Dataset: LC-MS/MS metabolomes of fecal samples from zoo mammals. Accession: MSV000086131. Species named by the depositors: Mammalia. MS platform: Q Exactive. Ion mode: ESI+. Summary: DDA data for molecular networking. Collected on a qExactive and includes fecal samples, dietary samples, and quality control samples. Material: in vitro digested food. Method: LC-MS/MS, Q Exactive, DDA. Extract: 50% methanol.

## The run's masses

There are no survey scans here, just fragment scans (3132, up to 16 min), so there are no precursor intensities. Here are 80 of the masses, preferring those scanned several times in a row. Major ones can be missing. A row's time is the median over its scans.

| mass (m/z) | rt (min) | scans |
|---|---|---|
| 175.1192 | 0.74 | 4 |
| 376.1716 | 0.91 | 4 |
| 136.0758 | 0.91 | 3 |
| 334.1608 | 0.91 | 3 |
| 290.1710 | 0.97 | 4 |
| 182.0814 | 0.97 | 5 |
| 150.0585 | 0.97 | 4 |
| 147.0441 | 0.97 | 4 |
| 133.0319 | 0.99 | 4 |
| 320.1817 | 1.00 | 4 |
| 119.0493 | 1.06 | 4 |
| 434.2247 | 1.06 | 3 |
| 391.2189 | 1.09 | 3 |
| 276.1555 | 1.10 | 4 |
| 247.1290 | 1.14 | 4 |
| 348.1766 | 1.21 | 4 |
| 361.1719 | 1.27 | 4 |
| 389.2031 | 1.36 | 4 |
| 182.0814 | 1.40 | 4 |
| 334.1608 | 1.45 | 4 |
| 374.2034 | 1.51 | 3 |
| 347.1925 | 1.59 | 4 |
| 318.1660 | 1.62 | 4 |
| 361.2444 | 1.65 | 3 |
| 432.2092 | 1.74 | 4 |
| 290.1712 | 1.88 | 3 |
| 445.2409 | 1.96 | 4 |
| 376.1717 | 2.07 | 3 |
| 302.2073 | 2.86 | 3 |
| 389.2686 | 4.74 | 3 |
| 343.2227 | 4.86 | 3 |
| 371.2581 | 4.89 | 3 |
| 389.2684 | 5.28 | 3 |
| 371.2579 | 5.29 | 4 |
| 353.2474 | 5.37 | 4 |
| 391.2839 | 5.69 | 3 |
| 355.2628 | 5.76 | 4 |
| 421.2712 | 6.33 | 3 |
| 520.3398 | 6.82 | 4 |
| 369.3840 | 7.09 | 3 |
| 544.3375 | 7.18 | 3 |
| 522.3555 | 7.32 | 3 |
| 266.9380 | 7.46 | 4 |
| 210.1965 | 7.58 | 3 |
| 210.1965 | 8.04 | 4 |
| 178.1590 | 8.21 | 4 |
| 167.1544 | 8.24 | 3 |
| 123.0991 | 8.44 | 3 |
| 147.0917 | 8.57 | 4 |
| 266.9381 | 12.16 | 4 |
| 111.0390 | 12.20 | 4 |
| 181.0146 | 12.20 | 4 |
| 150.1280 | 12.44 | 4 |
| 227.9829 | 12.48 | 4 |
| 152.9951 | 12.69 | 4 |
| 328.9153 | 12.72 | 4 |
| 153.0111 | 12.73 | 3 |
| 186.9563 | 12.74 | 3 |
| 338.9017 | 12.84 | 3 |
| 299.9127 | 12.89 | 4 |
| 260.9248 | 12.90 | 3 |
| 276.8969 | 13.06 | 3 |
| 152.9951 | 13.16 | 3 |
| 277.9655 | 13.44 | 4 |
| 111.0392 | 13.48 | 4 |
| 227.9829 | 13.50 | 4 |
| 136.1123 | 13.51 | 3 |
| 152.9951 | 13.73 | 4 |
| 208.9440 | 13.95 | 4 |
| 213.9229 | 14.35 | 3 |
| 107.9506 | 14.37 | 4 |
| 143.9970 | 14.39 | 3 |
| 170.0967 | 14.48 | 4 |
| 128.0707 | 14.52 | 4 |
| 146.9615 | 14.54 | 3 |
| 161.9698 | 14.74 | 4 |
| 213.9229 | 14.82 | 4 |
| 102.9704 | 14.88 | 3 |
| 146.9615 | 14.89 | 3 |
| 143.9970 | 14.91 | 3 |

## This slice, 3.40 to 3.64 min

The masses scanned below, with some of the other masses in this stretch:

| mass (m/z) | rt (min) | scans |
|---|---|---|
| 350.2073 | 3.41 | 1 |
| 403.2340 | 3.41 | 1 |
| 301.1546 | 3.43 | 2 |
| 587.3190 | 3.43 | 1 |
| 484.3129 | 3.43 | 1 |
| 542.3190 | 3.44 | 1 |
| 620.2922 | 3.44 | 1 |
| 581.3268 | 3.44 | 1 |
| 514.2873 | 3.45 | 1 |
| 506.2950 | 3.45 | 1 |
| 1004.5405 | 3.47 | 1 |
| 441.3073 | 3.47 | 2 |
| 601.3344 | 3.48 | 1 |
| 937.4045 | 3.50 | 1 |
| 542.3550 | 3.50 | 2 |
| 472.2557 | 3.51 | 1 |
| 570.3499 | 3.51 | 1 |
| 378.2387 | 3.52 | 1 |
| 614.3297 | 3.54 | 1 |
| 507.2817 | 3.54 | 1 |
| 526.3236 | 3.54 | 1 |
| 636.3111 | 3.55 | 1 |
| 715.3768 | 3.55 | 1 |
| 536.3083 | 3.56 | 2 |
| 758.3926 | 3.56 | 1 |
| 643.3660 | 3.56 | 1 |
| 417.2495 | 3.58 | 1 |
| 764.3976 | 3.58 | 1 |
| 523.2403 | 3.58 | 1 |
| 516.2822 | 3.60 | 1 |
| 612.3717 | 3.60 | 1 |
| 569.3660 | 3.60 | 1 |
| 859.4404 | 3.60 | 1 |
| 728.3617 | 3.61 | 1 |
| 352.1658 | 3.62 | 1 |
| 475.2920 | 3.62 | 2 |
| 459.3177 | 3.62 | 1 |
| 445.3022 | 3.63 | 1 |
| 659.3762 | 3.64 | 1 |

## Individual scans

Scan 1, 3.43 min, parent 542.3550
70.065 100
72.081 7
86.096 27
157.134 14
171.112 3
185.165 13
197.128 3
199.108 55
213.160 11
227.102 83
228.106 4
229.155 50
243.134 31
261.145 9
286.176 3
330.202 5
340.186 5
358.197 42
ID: Likely formula C26H47N5O7 ([M+H]+, ion C26H48N5O7+). (p = 0.83).
Peak formulas, by exact mass: 358.197 = C16H28N3O6+; 340.186 = C16H26N3O5+; 330.202 = C15H28N3O5+; 261.145 = C11H21N2O5+; 243.134 = C11H19N2O4+; 229.155 = C11H21N2O3+; 227.102 = C10H15N2O4+; 213.160 = C11H21N2O2+; 199.108 = C9H15N2O3+; 185.165 = C10H21N2O+; 157.134 = C8H17N2O+; 86.096 = C5H12N+; 72.081 = C4H10N+; 70.065 = C4H8N+

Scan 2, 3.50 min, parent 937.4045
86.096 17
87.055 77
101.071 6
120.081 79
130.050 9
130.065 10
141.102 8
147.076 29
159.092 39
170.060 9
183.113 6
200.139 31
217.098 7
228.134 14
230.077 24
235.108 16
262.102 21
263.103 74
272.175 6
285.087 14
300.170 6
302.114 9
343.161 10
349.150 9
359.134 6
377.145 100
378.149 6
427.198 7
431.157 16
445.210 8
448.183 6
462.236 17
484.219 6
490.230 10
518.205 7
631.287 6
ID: Likely formula C43H56N10O14 ([M+H]+, ion C43H57N10O14+). (p = 0.96). Class: Polypeptides.
Peak formulas, by exact mass: 343.161 = C14H23N4O6+; 302.114 = C15H16N3O4+; 300.170 = C17H22N3O2+; 285.087 = C15H13N2O4+; 272.175 = C16H22N3O+; 263.103 = C13H15N2O4+; 262.102 = C7H14N6O5+•; 235.108 = C12H15N2O3+; 230.077 = C8H12N3O5+; 228.134 = C10H18N3O3+; 217.098 = C12H13N2O2+; 200.139 = C9H18N3O2+; 183.113 = C9H15N2O2+; 170.060 = C11H8NO+; 159.092 = C10H11N2+; 147.076 = C5H11N2O3+; 141.102 = C7H13N2O+; 130.065 = C9H8N+; 130.050 = C5H8NO3+; 120.081 = C8H10N+; 101.071 = C4H9N2O+; 87.055 = C3H7N2O+; 86.096 = C5H12N+

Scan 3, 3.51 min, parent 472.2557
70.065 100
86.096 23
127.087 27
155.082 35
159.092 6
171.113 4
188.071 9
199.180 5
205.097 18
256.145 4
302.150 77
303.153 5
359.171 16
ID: Likely formula C24H33N5O5 ([M+H]+, ion C24H34N5O5+). (p = 0.99). Class: Polypeptides.
Candidates for C24H33N5O5 [M+H]+, with the chance of each: CC(C)CC(N)C(=O)NCC(=O)N1CCCC1C(=O)NC(Cc1c[nH]c2ccccc12)C(=O)O (in silico) (17%); CCC(C)C(N)C(=O)NCC(=O)N1CCCC1C(=O)NC(Cc1c[nH]c2ccccc12)C(=O)O (in silico) (3%); something else (80%)
Peak formulas, by exact mass: 359.171 = C18H23N4O4+; 302.150 = C16H20N3O3+; 256.145 = C15H18N3O+; 205.097 = C11H13N2O2+; 199.180 = C11H23N2O+; 188.071 = C11H10NO2+; 171.113 = C8H15N2O2+; 159.092 = C10H11N2+; 155.082 = C7H11N2O2+; 127.087 = C6H11N2O+; 86.096 = C5H12N+; 70.065 = C4H8N+

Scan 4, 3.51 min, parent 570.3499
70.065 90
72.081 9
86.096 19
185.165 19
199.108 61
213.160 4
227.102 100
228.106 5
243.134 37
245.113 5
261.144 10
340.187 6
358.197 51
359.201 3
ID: Likely formula C27H47N5O8 ([M+H]+, ion C27H48N5O8+). (p = 0.97). Class: Polypeptides.
Peak formulas, by exact mass: 358.197 = C16H28N3O6+; 340.187 = C16H26N3O5+; 261.144 = C11H21N2O5+; 245.113 = C10H17N2O5+; 243.134 = C11H19N2O4+; 227.102 = C10H15N2O4+; 199.108 = C9H15N2O3+; 185.165 = C10H21N2O+; 86.096 = C5H12N+; 72.081 = C4H10N+; 70.065 = C4H8N+

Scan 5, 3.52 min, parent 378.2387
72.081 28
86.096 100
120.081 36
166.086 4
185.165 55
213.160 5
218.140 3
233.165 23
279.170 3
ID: Likely formula C20H31N3O4 ([M+H]+, ion C20H32N3O4+). (p = 0.99). Class: Polypeptides.
Candidates for C20H31N3O4 [M+H]+, with the chance of each: Val-Leu-Phe, CC(C)CC(NC(=O)C(N)C(C)C)C(=O)NC(Cc1ccccc1)C(=O)O (19%); Val-Ile-Phe, CCC(C)C(NC(=O)C(N)C(C)C)C(=O)NC(Cc1ccccc1)C(=O)O (8%); something else (73%)
Peak formulas, by exact mass: 233.165 = C14H21N2O+; 213.160 = C11H21N2O2+; 185.165 = C10H21N2O+; 120.081 = C8H10N+; 86.096 = C5H12N+; 72.081 = C4H10N+

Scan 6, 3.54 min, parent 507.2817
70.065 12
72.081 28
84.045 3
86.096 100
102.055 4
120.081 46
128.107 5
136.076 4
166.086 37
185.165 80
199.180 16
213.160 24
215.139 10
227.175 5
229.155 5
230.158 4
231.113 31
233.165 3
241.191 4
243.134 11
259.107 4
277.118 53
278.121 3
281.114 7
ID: Likely formula C25H38N4O7 ([M+H]+, ion C25H39N4O7+). (p = 0.99).
Peak formulas, by exact mass: 277.118 = C14H17N2O4+; 259.107 = C14H15N2O3+; 243.134 = C11H19N2O4+; 241.191 = C13H25N2O2+; 231.113 = C13H15N2O2+; 229.155 = C11H21N2O3+; 227.175 = C12H23N2O2+; 215.139 = C10H19N2O3+; 213.160 = C11H21N2O2+; 199.180 = C11H23N2O+; 185.165 = C10H21N2O+; 166.086 = C9H12NO2+; 136.076 = C8H10NO+; 128.107 = C7H14NO+; 120.081 = C8H10N+; 86.096 = C5H12N+; 72.081 = C4H10N+; 70.065 = C4H8N+

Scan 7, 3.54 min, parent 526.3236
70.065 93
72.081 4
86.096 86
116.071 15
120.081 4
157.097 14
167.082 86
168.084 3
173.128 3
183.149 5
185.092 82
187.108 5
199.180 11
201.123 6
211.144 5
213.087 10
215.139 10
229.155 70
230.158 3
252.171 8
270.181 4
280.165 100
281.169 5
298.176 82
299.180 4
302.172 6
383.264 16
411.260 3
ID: Likely formula C25H43N5O7 ([M+H]+, ion C25H44N5O7+). (p = 0.99). Class: Polypeptides.
Peak formulas, by exact mass: 383.264 = C19H35N4O4+; 302.172 = C13H24N3O5+; 298.176 = C14H24N3O4+; 280.165 = C14H22N3O3+; 270.181 = C13H24N3O3+; 252.171 = C13H22N3O2+; 229.155 = C11H21N2O3+; 215.139 = C10H19N2O3+; 213.087 = C9H13N2O4+; 211.144 = C11H19N2O2+; 201.123 = C9H17N2O3+; 199.180 = C11H23N2O+; 187.108 = C8H15N2O3+; 185.092 = C8H13N2O3+; 183.149 = C10H19N2O+; 167.082 = C8H11N2O2+; 157.097 = C7H13N2O2+; 116.071 = C5H10NO2+; 86.096 = C5H12N+; 70.065 = C4H8N+

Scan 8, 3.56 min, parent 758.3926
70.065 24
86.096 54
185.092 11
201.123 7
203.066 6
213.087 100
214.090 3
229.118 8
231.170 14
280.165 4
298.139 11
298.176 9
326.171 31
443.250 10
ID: Likely formula C33H55N7O13 ([M+H]+, ion C33H56N7O13+). (p = 0.77).
Peak formulas, by exact mass: 326.171 = C15H24N3O5+; 298.176 = C14H24N3O4+; 298.139 = C13H20N3O5+; 280.165 = C14H22N3O3+; 231.170 = C11H23N2O3+; 229.118 = C10H17N2O4+; 213.087 = C9H13N2O4+; 203.066 = C7H11N2O5+; 201.123 = C9H17N2O3+; 185.092 = C8H13N2O3+; 86.096 = C5H12N+; 70.065 = C4H8N+

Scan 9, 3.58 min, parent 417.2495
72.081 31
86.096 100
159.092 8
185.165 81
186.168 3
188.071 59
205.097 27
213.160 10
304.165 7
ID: [M+H]+ of C22H32N4O4; a weak lead is CCC(C)C(N)C(=O)NC(C(=O)NC(Cc1c[nH]c2ccccc12)C(=O)O)C(C)C or something close to it. (p = 0.53). Class: Polypeptides.
Peak formulas, by exact mass: 304.165 = C16H22N3O3+; 213.160 = C11H21N2O2+; 205.097 = C11H13N2O2+; 188.071 = C11H10NO2+; 185.165 = C10H21N2O+; 159.092 = C10H11N2+; 86.096 = C5H12N+; 72.081 = C4H10N+

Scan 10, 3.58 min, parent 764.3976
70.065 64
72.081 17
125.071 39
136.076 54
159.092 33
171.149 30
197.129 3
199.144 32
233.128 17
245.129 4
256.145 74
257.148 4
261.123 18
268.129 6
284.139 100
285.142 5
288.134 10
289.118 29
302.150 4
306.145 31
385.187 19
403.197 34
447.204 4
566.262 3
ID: Likely CC(C)C(N)C(=O)NC(C(=O)NC(Cc1ccc(O)cc1)C(=O)N1CCCC1C(=O)NC(Cc1c[nH]c2ccccc12)C(=O)NC(C(=O)O)C(C)O)C(C)C or a close isomer (C39H53N7O9, [M+H]+). (p = 0.77). Class: Polypeptides.
Peak formulas, by exact mass: 306.145 = C15H20N3O4+; 302.150 = C16H20N3O3+; 289.118 = C15H17N2O4+; 288.134 = C15H18N3O3+; 284.139 = C16H18N3O2+; 268.129 = C12H18N3O4+; 261.123 = C14H17N2O3+; 256.145 = C15H18N3O+; 233.128 = C13H17N2O2+; 199.144 = C10H19N2O2+; 171.149 = C9H19N2O+; 159.092 = C10H11N2+; 136.076 = C8H10NO+; 125.071 = C6H9N2O+; 72.081 = C4H10N+; 70.065 = C4H8N+

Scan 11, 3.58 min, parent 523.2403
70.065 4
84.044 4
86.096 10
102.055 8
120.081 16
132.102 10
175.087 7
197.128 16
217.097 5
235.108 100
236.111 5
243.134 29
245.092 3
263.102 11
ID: Best ion formula, uncertain: C24H35N4O9+. (p = 0.74).
Peak formulas, by exact mass: 263.102 = C13H15N2O4+; 243.134 = C11H19N2O4+; 235.108 = C12H15N2O3+; 217.097 = C12H13N2O2+; 197.128 = C10H17N2O2+; 175.087 = C10H11N2O+; 132.102 = C6H14NO2+; 120.081 = C8H10N+; 102.055 = C4H8NO2+; 86.096 = C5H12N+; 84.044 = C4H6NO+; 70.065 = C4H8N+

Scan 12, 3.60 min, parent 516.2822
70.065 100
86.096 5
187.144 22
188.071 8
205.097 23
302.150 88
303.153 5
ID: Likely formula C26H37N5O6 ([M+H]+, ion C26H38N5O6+). (p = 0.99).
Candidates for C26H37N5O6 [M+H]+, with the chance of each: CCC(C)C(NC(=O)C(N)C(C)O)C(=O)N1CCCC1C(=O)NC(Cc1c[nH]c2ccccc12)C(=O)O (in silico) (13%); CC(C)CC(NC(=O)C(N)C(C)O)C(=O)N1CCCC1C(=O)NC(Cc1c[nH]c2ccccc12)C(=O)O (in silico) (7%); something else (80%)
Peak formulas, by exact mass: 302.150 = C16H20N3O3+; 205.097 = C11H13N2O2+; 188.071 = C11H10NO2+; 187.144 = C9H19N2O2+; 86.096 = C5H12N+; 70.065 = C4H8N+

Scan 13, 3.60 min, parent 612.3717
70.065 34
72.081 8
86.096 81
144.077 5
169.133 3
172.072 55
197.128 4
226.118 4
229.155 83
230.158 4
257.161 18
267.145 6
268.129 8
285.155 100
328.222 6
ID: Ion formula C28H50N7O8+; adduct and structure open. (p = 0.99).
Peak formulas, by exact mass: 268.129 = C12H18N3O4+; 267.145 = C12H19N4O3+; 257.161 = C11H21N4O3+; 229.155 = C11H21N2O3+; 197.128 = C10H17N2O2+; 172.072 = C6H10N3O3+; 144.077 = C5H10N3O2+; 86.096 = C5H12N+; 72.081 = C4H10N+; 70.065 = C4H8N+

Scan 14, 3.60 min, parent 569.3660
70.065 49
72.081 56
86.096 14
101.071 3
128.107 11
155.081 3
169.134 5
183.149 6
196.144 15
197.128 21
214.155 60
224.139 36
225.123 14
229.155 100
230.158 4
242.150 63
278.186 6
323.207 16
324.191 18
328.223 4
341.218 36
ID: Likely formula C27H48N6O7 ([M+H]+, ion C27H49N6O7+). (p = 0.99).
Candidates for C27H48N6O7 [M+H]+, with the chance of each: CC(C)CC(NC(=O)C1CCCN1C(=O)C(NC(=O)C(CC(C)C)NC(=O)C(N)CCC(N)=O)C(C)C)C(=O)O (in silico) (6%); CCC(C)C(NC(=O)C1CCCN1C(=O)C(NC(=O)C(CC(C)C)NC(=O)C(N)CCC(N)=O)C(C)C)C(=O)O (in silico) (6%); something else (88%)
Peak formulas, by exact mass: 341.218 = C16H29N4O4+; 324.191 = C16H26N3O4+; 278.186 = C15H24N3O2+; 242.150 = C11H20N3O3+; 229.155 = C11H21N2O3+; 225.123 = C11H17N2O3+; 224.139 = C11H18N3O2+; 214.155 = C10H20N3O2+; 197.128 = C10H17N2O2+; 196.144 = C10H18N3O+; 183.149 = C10H19N2O+; 169.134 = C9H17N2O+; 128.107 = C7H14NO+; 86.096 = C5H12N+; 72.081 = C4H10N+; 70.065 = C4H8N+

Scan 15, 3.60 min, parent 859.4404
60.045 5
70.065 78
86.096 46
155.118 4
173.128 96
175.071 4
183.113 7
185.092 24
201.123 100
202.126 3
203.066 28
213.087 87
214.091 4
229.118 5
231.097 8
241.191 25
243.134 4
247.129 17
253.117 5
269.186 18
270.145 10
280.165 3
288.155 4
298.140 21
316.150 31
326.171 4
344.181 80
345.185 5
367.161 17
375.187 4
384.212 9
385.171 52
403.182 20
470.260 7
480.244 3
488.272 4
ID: Likely formula C37H62N8O15 ([M+H]+, ion C37H63N8O15+). (p = 0.87).
Peak formulas, by exact mass: 488.272 = C21H38N5O8+; 384.212 = C18H30N3O6+; 367.161 = C16H23N4O6+; 344.181 = C15H26N3O6+; 316.150 = C13H22N3O6+; 288.155 = C12H22N3O5+; 270.145 = C12H20N3O4+; 269.186 = C14H25N2O3+; 247.129 = C10H19N2O5+; 241.191 = C13H25N2O2+; 231.097 = C9H15N2O5+; 229.118 = C10H17N2O4+; 213.087 = C9H13N2O4+; 203.066 = C7H11N2O5+; 201.123 = C9H17N2O3+; 185.092 = C8H13N2O3+; 183.113 = C9H15N2O2+; 175.071 = C6H11N2O4+; 173.128 = C8H17N2O2+; 155.118 = C8H15N2O+; 86.096 = C5H12N+; 70.065 = C4H8N+; 60.045 = C2H6NO+

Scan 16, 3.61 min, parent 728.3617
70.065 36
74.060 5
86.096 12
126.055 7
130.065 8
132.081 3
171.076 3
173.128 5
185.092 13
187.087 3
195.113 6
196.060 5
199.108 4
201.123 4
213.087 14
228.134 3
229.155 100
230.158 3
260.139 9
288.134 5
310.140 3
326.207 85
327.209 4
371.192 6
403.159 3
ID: Small ions: 130.065 C9H8N+, 126.055 C6H8NO2+, 86.096 C5H12N+, 74.060 C3H8NO+, 70.065 C4H8N+. Possible markers: 70.065 (proline immonium). No formula scored well. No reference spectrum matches.

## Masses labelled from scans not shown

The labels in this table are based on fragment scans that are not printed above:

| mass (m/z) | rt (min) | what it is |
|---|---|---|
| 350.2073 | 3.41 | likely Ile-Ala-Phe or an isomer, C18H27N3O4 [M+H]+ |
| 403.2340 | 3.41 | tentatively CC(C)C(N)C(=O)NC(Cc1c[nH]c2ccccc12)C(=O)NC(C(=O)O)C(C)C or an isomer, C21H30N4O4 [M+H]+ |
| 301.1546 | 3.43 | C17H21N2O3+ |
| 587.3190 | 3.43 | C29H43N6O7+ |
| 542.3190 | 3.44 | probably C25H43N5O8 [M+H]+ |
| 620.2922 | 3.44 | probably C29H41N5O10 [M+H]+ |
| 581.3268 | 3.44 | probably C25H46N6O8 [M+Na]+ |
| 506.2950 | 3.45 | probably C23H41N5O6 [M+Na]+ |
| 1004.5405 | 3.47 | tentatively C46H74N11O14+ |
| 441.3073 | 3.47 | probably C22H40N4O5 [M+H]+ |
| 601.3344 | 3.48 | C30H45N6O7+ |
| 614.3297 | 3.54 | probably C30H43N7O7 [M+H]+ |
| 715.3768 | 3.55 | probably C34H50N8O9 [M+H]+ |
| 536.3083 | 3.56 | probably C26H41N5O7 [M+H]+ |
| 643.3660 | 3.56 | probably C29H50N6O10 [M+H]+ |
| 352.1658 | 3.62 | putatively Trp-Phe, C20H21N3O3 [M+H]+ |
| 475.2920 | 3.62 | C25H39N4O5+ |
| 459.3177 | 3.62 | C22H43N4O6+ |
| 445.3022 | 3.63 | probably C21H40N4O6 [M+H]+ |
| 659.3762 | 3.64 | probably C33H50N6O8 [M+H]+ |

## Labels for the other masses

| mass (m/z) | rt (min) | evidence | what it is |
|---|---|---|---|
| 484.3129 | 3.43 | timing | probably [M+H]+ of the molecule that gives 506.2950 (C23H41N5O6) |
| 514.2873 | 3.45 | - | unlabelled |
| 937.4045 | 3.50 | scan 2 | probably C43H56N10O14 [M+H]+ |
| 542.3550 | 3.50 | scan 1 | probably C26H47N5O7 [M+H]+ |
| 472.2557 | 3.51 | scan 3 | probably C24H33N5O5 [M+H]+ |
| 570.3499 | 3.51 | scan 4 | probably C27H47N5O8 [M+H]+ |
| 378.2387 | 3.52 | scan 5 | probably C20H31N3O4 [M+H]+ |
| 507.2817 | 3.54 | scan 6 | probably C25H38N4O7 [M+H]+ |
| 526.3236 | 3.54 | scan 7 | probably C25H43N5O7 [M+H]+ |
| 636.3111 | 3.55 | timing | probably [M+Na]+ of the molecule that gives 614.3297 (C30H43N7O7) |
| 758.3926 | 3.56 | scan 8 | probably C33H55N7O13 [M+H]+ |
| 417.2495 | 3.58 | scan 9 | tentatively CCC(C)C(N)C(=O)NC(C(=O)NC(Cc1c[nH]c2ccccc12)C(=O)O)C(C)C or an isomer, C22H32N4O4 [M+H]+ |
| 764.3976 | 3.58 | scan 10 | likely CC(C)C(N)C(=O)NC(C(=O)NC(Cc1ccc(O)cc1)C(=O)N1CCCC1C(=O)NC(Cc1c[nH]c2ccccc12)C(=O)NC(C(=O)O)C(C)O)C(C)C or an isomer, C39H53N7O9 [M+H]+ |
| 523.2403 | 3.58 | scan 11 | tentatively C24H35N4O9+ |
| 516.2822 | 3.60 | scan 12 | probably C26H37N5O6 [M+H]+ |
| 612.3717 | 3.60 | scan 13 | C28H50N7O8+ |
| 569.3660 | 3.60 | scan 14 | probably C27H48N6O7 [M+H]+ |
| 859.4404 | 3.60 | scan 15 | probably C37H62N8O15 [M+H]+ |
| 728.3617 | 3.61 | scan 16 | unlabelled |

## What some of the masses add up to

- At 3.45 min, 2 masses probably come from one molecule, C23H41N5O6: 506.2950 [M+Na]+ and 484.3129 [M+H]+.
- At 3.54 min, 2 masses probably come from one molecule, C30H43N7O7: 614.3297 [M+H]+ and 636.3111 [M+Na]+.